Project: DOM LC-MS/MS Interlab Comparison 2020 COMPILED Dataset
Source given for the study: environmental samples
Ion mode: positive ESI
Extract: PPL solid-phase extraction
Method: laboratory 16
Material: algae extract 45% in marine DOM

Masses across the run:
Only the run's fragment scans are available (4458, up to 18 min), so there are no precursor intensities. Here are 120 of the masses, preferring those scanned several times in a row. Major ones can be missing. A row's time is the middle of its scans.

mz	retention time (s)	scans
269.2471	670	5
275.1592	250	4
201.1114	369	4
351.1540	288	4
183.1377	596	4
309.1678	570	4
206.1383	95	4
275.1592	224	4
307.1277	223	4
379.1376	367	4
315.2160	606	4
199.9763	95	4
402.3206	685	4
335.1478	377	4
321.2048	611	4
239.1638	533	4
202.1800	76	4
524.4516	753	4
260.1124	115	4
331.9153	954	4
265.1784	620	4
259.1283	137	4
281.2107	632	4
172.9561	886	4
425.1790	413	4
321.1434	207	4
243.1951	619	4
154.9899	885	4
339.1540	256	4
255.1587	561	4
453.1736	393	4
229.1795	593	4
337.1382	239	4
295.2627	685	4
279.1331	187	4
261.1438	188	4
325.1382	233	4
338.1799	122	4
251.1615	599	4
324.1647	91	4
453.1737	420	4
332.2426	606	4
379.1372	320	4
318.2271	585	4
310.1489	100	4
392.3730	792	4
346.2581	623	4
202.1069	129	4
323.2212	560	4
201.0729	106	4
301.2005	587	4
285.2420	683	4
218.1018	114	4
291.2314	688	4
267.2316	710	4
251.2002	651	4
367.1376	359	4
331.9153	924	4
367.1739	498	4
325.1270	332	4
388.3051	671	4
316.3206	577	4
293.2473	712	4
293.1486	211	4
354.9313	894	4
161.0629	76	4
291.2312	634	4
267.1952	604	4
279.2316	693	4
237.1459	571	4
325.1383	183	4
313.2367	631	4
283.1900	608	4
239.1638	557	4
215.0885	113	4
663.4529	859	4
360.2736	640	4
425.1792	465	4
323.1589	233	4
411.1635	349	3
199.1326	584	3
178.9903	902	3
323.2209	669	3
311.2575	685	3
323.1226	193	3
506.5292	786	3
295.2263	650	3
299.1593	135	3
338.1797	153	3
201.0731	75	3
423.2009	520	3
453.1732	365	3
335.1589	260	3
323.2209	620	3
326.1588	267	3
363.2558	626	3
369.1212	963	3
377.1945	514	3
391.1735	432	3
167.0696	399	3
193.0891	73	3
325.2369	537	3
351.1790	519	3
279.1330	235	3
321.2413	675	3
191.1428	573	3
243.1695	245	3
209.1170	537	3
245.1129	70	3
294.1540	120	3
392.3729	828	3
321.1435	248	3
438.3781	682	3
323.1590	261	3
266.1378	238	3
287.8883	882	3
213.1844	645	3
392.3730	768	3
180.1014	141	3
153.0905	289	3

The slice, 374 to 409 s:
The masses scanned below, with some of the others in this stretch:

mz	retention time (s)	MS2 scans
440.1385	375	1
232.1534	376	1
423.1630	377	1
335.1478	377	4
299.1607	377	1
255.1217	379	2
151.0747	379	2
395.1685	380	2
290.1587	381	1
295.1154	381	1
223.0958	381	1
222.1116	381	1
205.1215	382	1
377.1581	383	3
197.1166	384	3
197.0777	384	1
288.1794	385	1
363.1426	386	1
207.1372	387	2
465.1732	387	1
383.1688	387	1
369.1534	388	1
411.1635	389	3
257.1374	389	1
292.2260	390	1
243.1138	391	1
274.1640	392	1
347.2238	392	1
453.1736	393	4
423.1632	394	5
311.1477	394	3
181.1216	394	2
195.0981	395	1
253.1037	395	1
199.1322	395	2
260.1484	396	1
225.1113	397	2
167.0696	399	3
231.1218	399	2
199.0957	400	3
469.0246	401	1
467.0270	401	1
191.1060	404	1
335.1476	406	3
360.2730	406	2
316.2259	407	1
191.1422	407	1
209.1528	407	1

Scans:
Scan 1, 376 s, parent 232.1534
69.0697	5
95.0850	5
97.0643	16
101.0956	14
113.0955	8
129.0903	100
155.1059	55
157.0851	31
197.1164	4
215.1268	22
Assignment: Ion C11H22NO4+, likely [M+NH4]+ of C11H18O4; structure open.
Fragment ions:
  69.0697: C5H9+
  95.0850: C7H11+
  97.0643: C6H9O+
  101.0956: C6H13O+
  113.0955: C7H13O+
  129.0903: C7H13O2+
  155.1059: C9H15O2+
  157.0851: C8H13O3+
  197.1164: C11H17O3+
  215.1268: C11H19O4+

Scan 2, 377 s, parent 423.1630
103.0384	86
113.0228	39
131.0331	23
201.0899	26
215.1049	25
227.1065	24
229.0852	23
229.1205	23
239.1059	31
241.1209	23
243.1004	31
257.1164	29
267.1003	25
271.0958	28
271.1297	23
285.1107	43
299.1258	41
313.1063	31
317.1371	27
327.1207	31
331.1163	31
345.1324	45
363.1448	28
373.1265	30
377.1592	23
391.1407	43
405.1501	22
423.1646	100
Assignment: Ion C21H27O9+, likely [M+H]+ of C21H26O9; structure open.
Fragment ions:
  103.0384: C4H7O3+
  113.0228: C5H5O3+
  131.0331: C5H7O4+
  201.0899: C13H13O2+
  227.1065: C15H15O2+
  229.0852: C14H13O3+
  239.1059: C16H15O2+
  241.1209: C16H17O2+
  243.1004: C15H15O3+
  257.1164: C16H17O3+
  271.0958: C16H15O4+
  285.1107: C17H17O4+
  313.1063: C18H17O5+
  317.1371: C18H21O5+
  327.1207: C19H19O5+
  331.1163: C18H19O6+
  345.1324: C19H21O6+
  373.1265: C20H21O7+
  377.1592: C20H25O7+
  423.1646: C21H27O9+ (precursor)

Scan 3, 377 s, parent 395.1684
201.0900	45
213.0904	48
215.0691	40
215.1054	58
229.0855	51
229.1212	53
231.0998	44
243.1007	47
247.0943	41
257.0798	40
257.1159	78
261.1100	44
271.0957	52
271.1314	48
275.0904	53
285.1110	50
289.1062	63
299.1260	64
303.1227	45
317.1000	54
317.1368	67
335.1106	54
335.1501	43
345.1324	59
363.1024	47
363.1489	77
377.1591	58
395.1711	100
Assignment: Ion C20H27O8+, likely [M+H]+ of C20H26O8; structure open.
Fragment ions:
  201.0900: C13H13O2+
  213.0904: C14H13O2+
  215.0691: C13H11O3+
  215.1054: C14H15O2+
  229.0855: C14H13O3+
  229.1212: C15H17O2+
  243.1007: C15H15O3+
  257.1159: C16H17O3+
  271.1314: C17H19O3+
  275.0904: C15H15O5+
  285.1110: C17H17O4+
  289.1062: C16H17O5+
  299.1260: C18H19O4+
  303.1227: C17H19O5+
  317.1000: C17H17O6+
  317.1368: C18H21O5+
  335.1106: C17H19O7+
  345.1324: C19H21O6+
  377.1591: C20H25O7+
  395.1711: C20H27O8+ (precursor)

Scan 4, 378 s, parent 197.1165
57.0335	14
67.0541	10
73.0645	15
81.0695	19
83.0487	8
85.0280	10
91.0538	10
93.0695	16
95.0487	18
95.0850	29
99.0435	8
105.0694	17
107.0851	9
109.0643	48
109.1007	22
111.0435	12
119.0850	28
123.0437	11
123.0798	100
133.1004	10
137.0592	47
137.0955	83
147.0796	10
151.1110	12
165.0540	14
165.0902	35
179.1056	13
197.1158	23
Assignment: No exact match. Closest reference: Methyl jasmonate, CCC=CCC1C(=O)CCC1CC(=O)OC ([M+H]+ 225.1485), shifted by -28.0313 (-C2H4). Formula C11H16O3, [M+H]+. The link is tentative.
Fragment ions:
  57.0335: C3H5O+
  67.0541: C5H7+
  81.0695: C6H9+
  83.0487: C5H7O+
  91.0538: C7H7+
  93.0695: C7H9+
  95.0487: C6H7O+
  95.0850: C7H11+
  105.0694: C8H9+
  107.0851: C8H11+
  109.0643: C7H9O+
  109.1007: C8H13+
  119.0850: C9H11+
  123.0437: C7H7O2+
  123.0798: C8H11O+
  133.1004: C10H13+
  137.0592: C8H9O2+
  137.0955: C9H13O+
  147.0796: C10H11O+
  151.1110: C10H15O+
  165.0902: C10H13O2+
  179.1056: C11H15O2+
  197.1158: C11H17O3+ (precursor)

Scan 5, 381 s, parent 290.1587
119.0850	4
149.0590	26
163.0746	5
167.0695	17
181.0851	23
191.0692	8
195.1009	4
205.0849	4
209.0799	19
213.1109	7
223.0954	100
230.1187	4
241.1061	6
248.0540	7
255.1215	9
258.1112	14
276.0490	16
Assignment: Ion C13H24NO6+, likely [M+NH4]+ of C13H20O6; structure open.
Fragment ions:
  119.0850: C9H11+
  149.0590: C9H9O2+
  163.0746: C10H11O2+
  181.0851: C10H13O3+
  191.0692: C11H11O3+
  195.1009: C11H15O3+
  205.0849: C12H13O3+
  209.0799: C11H13O4+
  213.1109: C11H17O4+
  223.0954: C12H15O4+
  241.1061: C12H17O5+
  255.1215: C13H19O5+

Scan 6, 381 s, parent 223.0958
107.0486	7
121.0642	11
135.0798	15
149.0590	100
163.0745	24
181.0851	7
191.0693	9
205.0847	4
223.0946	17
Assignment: Ion formula C12H15O4+; adduct and structure open.
Fragment ions:
  107.0486: C7H7O+
  121.0642: C8H9O+
  135.0798: C9H11O+
  149.0590: C9H9O2+
  163.0745: C10H11O2+
  181.0851: C10H13O3+
  191.0693: C11H11O3+
  205.0847: C12H13O3+
  223.0946: C12H15O4+ (precursor)

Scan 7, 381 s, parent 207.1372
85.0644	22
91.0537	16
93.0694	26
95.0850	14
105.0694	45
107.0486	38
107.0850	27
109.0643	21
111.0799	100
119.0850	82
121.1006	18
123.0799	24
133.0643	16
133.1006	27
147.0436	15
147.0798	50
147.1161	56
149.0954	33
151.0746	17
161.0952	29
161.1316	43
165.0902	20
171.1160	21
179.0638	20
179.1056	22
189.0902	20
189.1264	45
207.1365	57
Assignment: Ion formula C13H19O2+; adduct and structure open.
Fragment ions:
  85.0644: C5H9O+
  91.0537: C7H7+
  93.0694: C7H9+
  95.0850: C7H11+
  105.0694: C8H9+
  107.0486: C7H7O+
  107.0850: C8H11+
  109.0643: C7H9O+
  111.0799: C7H11O+
  119.0850: C9H11+
  121.1006: C9H13+
  123.0799: C8H11O+
  133.0643: C9H9O+
  133.1006: C10H13+
  147.0798: C10H11O+
  147.1161: C11H15+
  149.0954: C10H13O+
  151.0746: C9H11O2+
  161.0952: C11H13O+
  161.1316: C12H17+
  165.0902: C10H13O2+
  171.1160: C13H15+
  179.1056: C11H15O2+
  189.1264: C13H17O+
  207.1365: C13H19O2+ (precursor)

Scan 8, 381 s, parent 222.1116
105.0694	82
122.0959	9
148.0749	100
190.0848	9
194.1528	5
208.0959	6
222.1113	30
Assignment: Ion C12H16NO3+, likely [M+H]+ of C12H15NO3; structure open. Class: Fatty Acyls.
Chance of each structure for C12H15NO3 [M+H]+:
  methyl 3-oxo-3-(2-phenylethylamino)propanoate, COC(=O)CC(=O)NCCc1ccccc1 18%
  O=C(O)CCC(=O)NCCc1ccccc1 4%
  other 78%
Fragment ions:
  105.0694: C8H9+
  122.0959: C8H12N+
  148.0749: C9H10NO+
  190.0848: C11H12NO2+
  208.0959: C11H14NO3+
  222.1113: C12H16NO3+ (precursor)

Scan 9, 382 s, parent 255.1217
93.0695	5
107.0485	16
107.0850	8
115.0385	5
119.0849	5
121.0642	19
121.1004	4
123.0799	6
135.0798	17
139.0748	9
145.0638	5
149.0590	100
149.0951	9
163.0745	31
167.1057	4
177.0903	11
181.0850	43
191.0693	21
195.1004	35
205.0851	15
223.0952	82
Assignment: Ion C13H19O5+, likely [M+H]+ of C13H18O5; structure open.
Fragment ions:
  93.0695: C7H9+
  107.0485: C7H7O+
  107.0850: C8H11+
  115.0385: C5H7O3+
  119.0849: C9H11+
  121.0642: C8H9O+
  121.1004: C9H13+
  123.0799: C8H11O+
  135.0798: C9H11O+
  139.0748: C8H11O2+
  145.0638: C10H9O+
  149.0590: C9H9O2+
  149.0951: C10H13O+
  163.0745: C10H11O2+
  167.1057: C10H15O2+
  177.0903: C11H13O2+
  181.0850: C10H13O3+
  191.0693: C11H11O3+
  195.1004: C11H15O3+
  205.0851: C12H13O3+
  223.0952: C12H15O4+

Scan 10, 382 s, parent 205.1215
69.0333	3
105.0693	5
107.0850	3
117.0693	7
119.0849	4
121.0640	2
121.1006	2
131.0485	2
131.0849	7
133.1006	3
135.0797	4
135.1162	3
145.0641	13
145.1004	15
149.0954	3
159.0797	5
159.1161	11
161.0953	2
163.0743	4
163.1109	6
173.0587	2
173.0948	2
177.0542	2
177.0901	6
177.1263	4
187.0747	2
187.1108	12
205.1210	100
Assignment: Ion formula C13H17O2+; adduct and structure open.
Fragment ions:
  69.0333: C4H5O+
  105.0693: C8H9+
  107.0850: C8H11+
  117.0693: C9H9+
  119.0849: C9H11+
  121.0640: C8H9O+
  121.1006: C9H13+
  131.0485: C9H7O+
  131.0849: C10H11+
  133.1006: C10H13+
  135.0797: C9H11O+
  135.1162: C10H15+
  145.0641: C10H9O+
  145.1004: C11H13+
  149.0954: C10H13O+
  159.0797: C11H11O+
  159.1161: C12H15+
  161.0953: C11H13O+
  163.0743: C10H11O2+
  163.1109: C11H15O+
  173.0948: C12H13O+
  177.0901: C11H13O2+
  177.1263: C12H17O+
  187.1108: C13H15O+
  205.1210: C13H17O2+ (precursor)

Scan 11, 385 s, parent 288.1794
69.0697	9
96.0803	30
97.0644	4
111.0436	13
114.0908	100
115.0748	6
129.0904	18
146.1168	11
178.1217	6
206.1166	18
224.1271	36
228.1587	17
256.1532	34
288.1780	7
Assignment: Ion C14H26NO5+, likely [M+H]+ of C14H25NO5; structure open. Class: Fatty Acyls.
Chance of each structure for C14H25NO5 [M+H]+:
  COC(=O)CCCCCNC(=O)CCCCCC(=O)O (in silico) 10%
  COC(=O)CCCCCNC(=O)CCCCC(=O)OC (in silico) 5%
  other 85%
Fragment ions:
  69.0697: C5H9+
  96.0803: C6H10N+
  97.0644: C6H9O+
  111.0436: C6H7O2+
  114.0908: C6H12NO+
  115.0748: C6H11O2+
  129.0904: C7H13O2+
  146.1168: C7H16NO2+
  178.1217: C11H16NO+
  206.1166: C12H16NO2+
  224.1271: C12H18NO3+
  228.1587: C12H22NO3+
  256.1532: C13H22NO4+
  288.1780: C14H26NO5+ (precursor)

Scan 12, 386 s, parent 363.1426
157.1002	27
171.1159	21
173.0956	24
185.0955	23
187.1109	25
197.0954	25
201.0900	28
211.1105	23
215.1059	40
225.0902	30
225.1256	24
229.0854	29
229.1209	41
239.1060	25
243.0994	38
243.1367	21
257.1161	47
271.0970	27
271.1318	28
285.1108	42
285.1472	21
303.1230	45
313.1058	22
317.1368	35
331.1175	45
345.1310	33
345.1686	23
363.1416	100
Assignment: Ion formula C19H23O7+; adduct and structure open.
Fragment ions:
  157.1002: C12H13+
  171.1159: C13H15+
  173.0956: C12H13O+
  185.0955: C13H13O+
  187.1109: C13H15O+
  197.0954: C14H13O+
  201.0900: C13H13O2+
  211.1105: C15H15O+
  215.1059: C14H15O2+
  225.0902: C15H13O2+
  229.0854: C14H13O3+
  229.1209: C15H17O2+
  239.1060: C16H15O2+
  243.1367: C16H19O2+
  257.1161: C16H17O3+
  271.1318: C17H19O3+
  285.1108: C17H17O4+
  285.1472: C18H21O3+
  303.1230: C17H19O5+
  313.1058: C18H17O5+
  317.1368: C18H21O5+
  331.1175: C18H19O6+
  345.1310: C19H21O6+
  363.1416: C19H23O7+ (precursor)

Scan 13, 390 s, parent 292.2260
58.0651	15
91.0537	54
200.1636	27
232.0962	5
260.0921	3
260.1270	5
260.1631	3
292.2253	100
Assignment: Ion C18H30NO2+, likely [M]+ of C18H30NO2; structure open. Class: Benzene and substituted derivatives.
Chance of each structure for C18H30NO2 [M]+:
  C[N+](C)(CCCCCCCCC(=O)O)Cc1ccccc1 (in silico) 13%
  other 87%
Fragment ions:
  58.0651: C3H8N+
  91.0537: C7H7+
  200.1636: C11H22NO2+
  292.2253: C18H30NO2+ (precursor)

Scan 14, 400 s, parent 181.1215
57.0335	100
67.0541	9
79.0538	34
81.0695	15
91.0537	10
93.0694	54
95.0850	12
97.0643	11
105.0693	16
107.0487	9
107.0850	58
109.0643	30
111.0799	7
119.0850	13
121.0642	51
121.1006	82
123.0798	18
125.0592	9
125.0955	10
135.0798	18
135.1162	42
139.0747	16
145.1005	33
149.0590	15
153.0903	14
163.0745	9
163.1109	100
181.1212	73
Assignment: [M+H]+ of C11H16O2, probably Dihydroactinidiolide, CC1(C)CCCC2(C)OC(=O)C=C12. Class: Benzofurans.
Chance of each structure for C11H16O2 [M+H]+:
  Dihydroactinidiolide, CC1(C)CCCC2(C)OC(=O)C=C12 78%
  other 22%
Fragment ions:
  57.0335: C3H5O+
  67.0541: C5H7+
  79.0538: C6H7+
  81.0695: C6H9+
  91.0537: C7H7+
  93.0694: C7H9+
  95.0850: C7H11+
  97.0643: C6H9O+
  105.0693: C8H9+
  107.0487: C7H7O+
  107.0850: C8H11+
  109.0643: C7H9O+
  111.0799: C7H11O+
  119.0850: C9H11+
  121.0642: C8H9O+
  121.1006: C9H13+
  123.0798: C8H11O+
  125.0592: C7H9O2+
  125.0955: C8H13O+
  135.0798: C9H11O+
  135.1162: C10H15+
  139.0747: C8H11O2+
  145.1005: C11H13+
  153.0903: C9H13O2+
  163.1109: C11H15O+
  181.1212: C11H17O2+ (precursor)

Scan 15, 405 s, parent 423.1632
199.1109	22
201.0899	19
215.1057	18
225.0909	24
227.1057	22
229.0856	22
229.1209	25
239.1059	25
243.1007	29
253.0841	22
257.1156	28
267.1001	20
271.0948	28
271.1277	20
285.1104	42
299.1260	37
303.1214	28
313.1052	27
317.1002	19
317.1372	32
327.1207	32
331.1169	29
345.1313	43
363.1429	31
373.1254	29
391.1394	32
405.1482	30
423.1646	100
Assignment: Ion C21H27O9+, likely [M+H]+ of C21H26O9; structure open.
Fragment ions:
  199.1109: C14H15O+
  201.0899: C13H13O2+
  215.1057: C14H15O2+
  225.0909: C15H13O2+
  227.1057: C15H15O2+
  229.0856: C14H13O3+
  229.1209: C15H17O2+
  239.1059: C16H15O2+
  243.1007: C15H15O3+
  257.1156: C16H17O3+
  271.0948: C16H15O4+
  285.1104: C17H17O4+
  299.1260: C18H19O4+
  303.1214: C17H19O5+
  313.1052: C18H17O5+
  317.1002: C17H17O6+
  317.1372: C18H21O5+
  327.1207: C19H19O5+
  331.1169: C18H19O6+
  345.1313: C19H21O6+
  363.1429: C19H23O7+
  423.1646: C21H27O9+ (precursor)

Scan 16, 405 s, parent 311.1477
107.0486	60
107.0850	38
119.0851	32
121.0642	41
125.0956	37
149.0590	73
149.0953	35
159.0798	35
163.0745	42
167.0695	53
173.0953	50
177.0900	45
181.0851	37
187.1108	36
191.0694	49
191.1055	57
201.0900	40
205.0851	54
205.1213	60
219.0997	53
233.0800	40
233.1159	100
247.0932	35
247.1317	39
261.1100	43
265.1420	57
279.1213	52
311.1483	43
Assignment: Ion formula C16H23O6+; adduct and structure open.
Fragment ions:
  107.0486: C7H7O+
  107.0850: C8H11+
  119.0851: C9H11+
  121.0642: C8H9O+
  125.0956: C8H13O+
  149.0590: C9H9O2+
  149.0953: C10H13O+
  159.0798: C11H11O+
  163.0745: C10H11O2+
  167.0695: C9H11O3+
  173.0953: C12H13O+
  177.0900: C11H13O2+
  181.0851: C10H13O3+
  187.1108: C13H15O+
  191.0694: C11H11O3+
  191.1055: C12H15O2+
  201.0900: C13H13O2+
  205.0851: C12H13O3+
  205.1213: C13H17O2+
  233.0800: C13H13O4+
  233.1159: C14H17O3+
  247.1317: C15H19O3+
  265.1420: C15H21O4+
  279.1213: C15H19O5+
  311.1483: C16H23O6+ (precursor)

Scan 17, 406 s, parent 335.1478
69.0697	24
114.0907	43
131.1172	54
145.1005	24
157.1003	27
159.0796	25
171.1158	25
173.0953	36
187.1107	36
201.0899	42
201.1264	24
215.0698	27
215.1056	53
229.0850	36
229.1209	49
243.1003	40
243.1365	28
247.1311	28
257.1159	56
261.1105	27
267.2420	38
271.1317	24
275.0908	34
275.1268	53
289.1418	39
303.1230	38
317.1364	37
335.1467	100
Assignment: Ion formula C18H23O6+; adduct and structure open.
Fragment ions:
  69.0697: C5H9+
  145.1005: C11H13+
  157.1003: C12H13+
  159.0796: C11H11O+
  171.1158: C13H15+
  173.0953: C12H13O+
  187.1107: C13H15O+
  201.0899: C13H13O2+
  201.1264: C14H17O+
  215.0698: C13H11O3+
  215.1056: C14H15O2+
  229.0850: C14H13O3+
  229.1209: C15H17O2+
  243.1003: C15H15O3+
  243.1365: C16H19O2+
  257.1159: C16H17O3+
  261.1105: C15H17O4+
  271.1317: C17H19O3+
  275.0908: C15H15O5+
  275.1268: C16H19O4+
  289.1418: C17H21O4+
  303.1230: C17H19O5+
  317.1364: C18H21O5+
  335.1467: C18H23O6+ (precursor)

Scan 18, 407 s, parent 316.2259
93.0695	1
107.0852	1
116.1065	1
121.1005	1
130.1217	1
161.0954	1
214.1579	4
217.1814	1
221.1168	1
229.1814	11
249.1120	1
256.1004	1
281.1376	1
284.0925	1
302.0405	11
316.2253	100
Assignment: Tentative composition C20H30NO2+. A better scan would help confirm this.
Fragment ions:
  93.0695: C7H9+
  107.0852: C8H11+
  121.1005: C9H13+
  161.0954: C11H13O+
  214.1579: C15H20N+
  229.1814: C16H23N+•
  316.2253: C20H30NO2+ (precursor)

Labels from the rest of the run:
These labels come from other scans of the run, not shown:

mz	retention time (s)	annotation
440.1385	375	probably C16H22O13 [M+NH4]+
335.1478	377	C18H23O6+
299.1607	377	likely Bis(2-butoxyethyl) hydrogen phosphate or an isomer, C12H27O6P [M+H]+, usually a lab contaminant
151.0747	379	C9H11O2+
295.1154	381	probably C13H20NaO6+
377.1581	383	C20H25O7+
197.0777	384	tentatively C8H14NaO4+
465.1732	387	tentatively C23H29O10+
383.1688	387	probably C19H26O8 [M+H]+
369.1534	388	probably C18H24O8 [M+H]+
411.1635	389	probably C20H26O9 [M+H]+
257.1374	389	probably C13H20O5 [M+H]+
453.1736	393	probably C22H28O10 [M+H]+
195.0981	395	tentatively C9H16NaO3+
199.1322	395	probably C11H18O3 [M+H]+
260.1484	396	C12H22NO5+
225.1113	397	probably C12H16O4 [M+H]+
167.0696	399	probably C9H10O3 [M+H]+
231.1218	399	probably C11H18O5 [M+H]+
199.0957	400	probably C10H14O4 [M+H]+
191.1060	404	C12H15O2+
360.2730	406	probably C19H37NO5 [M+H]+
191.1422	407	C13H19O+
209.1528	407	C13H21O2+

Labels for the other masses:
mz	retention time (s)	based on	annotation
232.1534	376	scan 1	probably C11H18O4 [M+NH4]+
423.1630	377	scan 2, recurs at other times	probably C21H26O9 [M+H]+ (perhaps background, or a peak's tail)
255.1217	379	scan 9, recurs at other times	probably C13H18O5 [M+H]+ (perhaps background, or a peak's tail)
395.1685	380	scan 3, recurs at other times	probably C20H26O8 [M+H]+ (perhaps background, or a peak's tail)
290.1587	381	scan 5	probably C13H20O6 [M+NH4]+
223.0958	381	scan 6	C12H15O4+
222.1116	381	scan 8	probably C12H15NO3 [M+H]+
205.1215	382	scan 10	C13H17O2+
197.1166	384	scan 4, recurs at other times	probably C11H16O3 [M+H]+ (perhaps background, or a peak's tail)
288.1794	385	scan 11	probably C14H25NO5 [M+H]+
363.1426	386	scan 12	C19H23O7+
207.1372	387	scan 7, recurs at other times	C13H19O2+ (perhaps background, or a peak's tail)
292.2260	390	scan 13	probably C18H30NO2 [M]+
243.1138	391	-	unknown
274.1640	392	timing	probably [M+NH4]+ of the molecule that gives 257.1374 (C13H20O5)
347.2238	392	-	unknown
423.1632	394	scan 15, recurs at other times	probably C21H26O9 [M+H]+ (perhaps background, or a peak's tail)
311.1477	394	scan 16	C16H23O6+
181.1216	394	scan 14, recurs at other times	likely Dihydroactinidiolide, C11H16O2 [M+H]+ (perhaps background, or a peak's tail)
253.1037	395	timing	probably [M+Na]+ of the molecule that gives 231.1218 (C11H18O5)
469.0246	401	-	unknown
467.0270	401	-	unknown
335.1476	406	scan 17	C18H23O6+
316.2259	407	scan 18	tentatively C20H30NO2+

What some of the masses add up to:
- At 389 s, 2 masses probably come from one molecule, C13H20O5: 257.1374 [M+H]+ and 274.1640 [M+NH4]+.
- At 399 s, 2 masses probably come from one molecule, C11H18O5: 231.1218 [M+H]+ and 253.1037 [M+Na]+.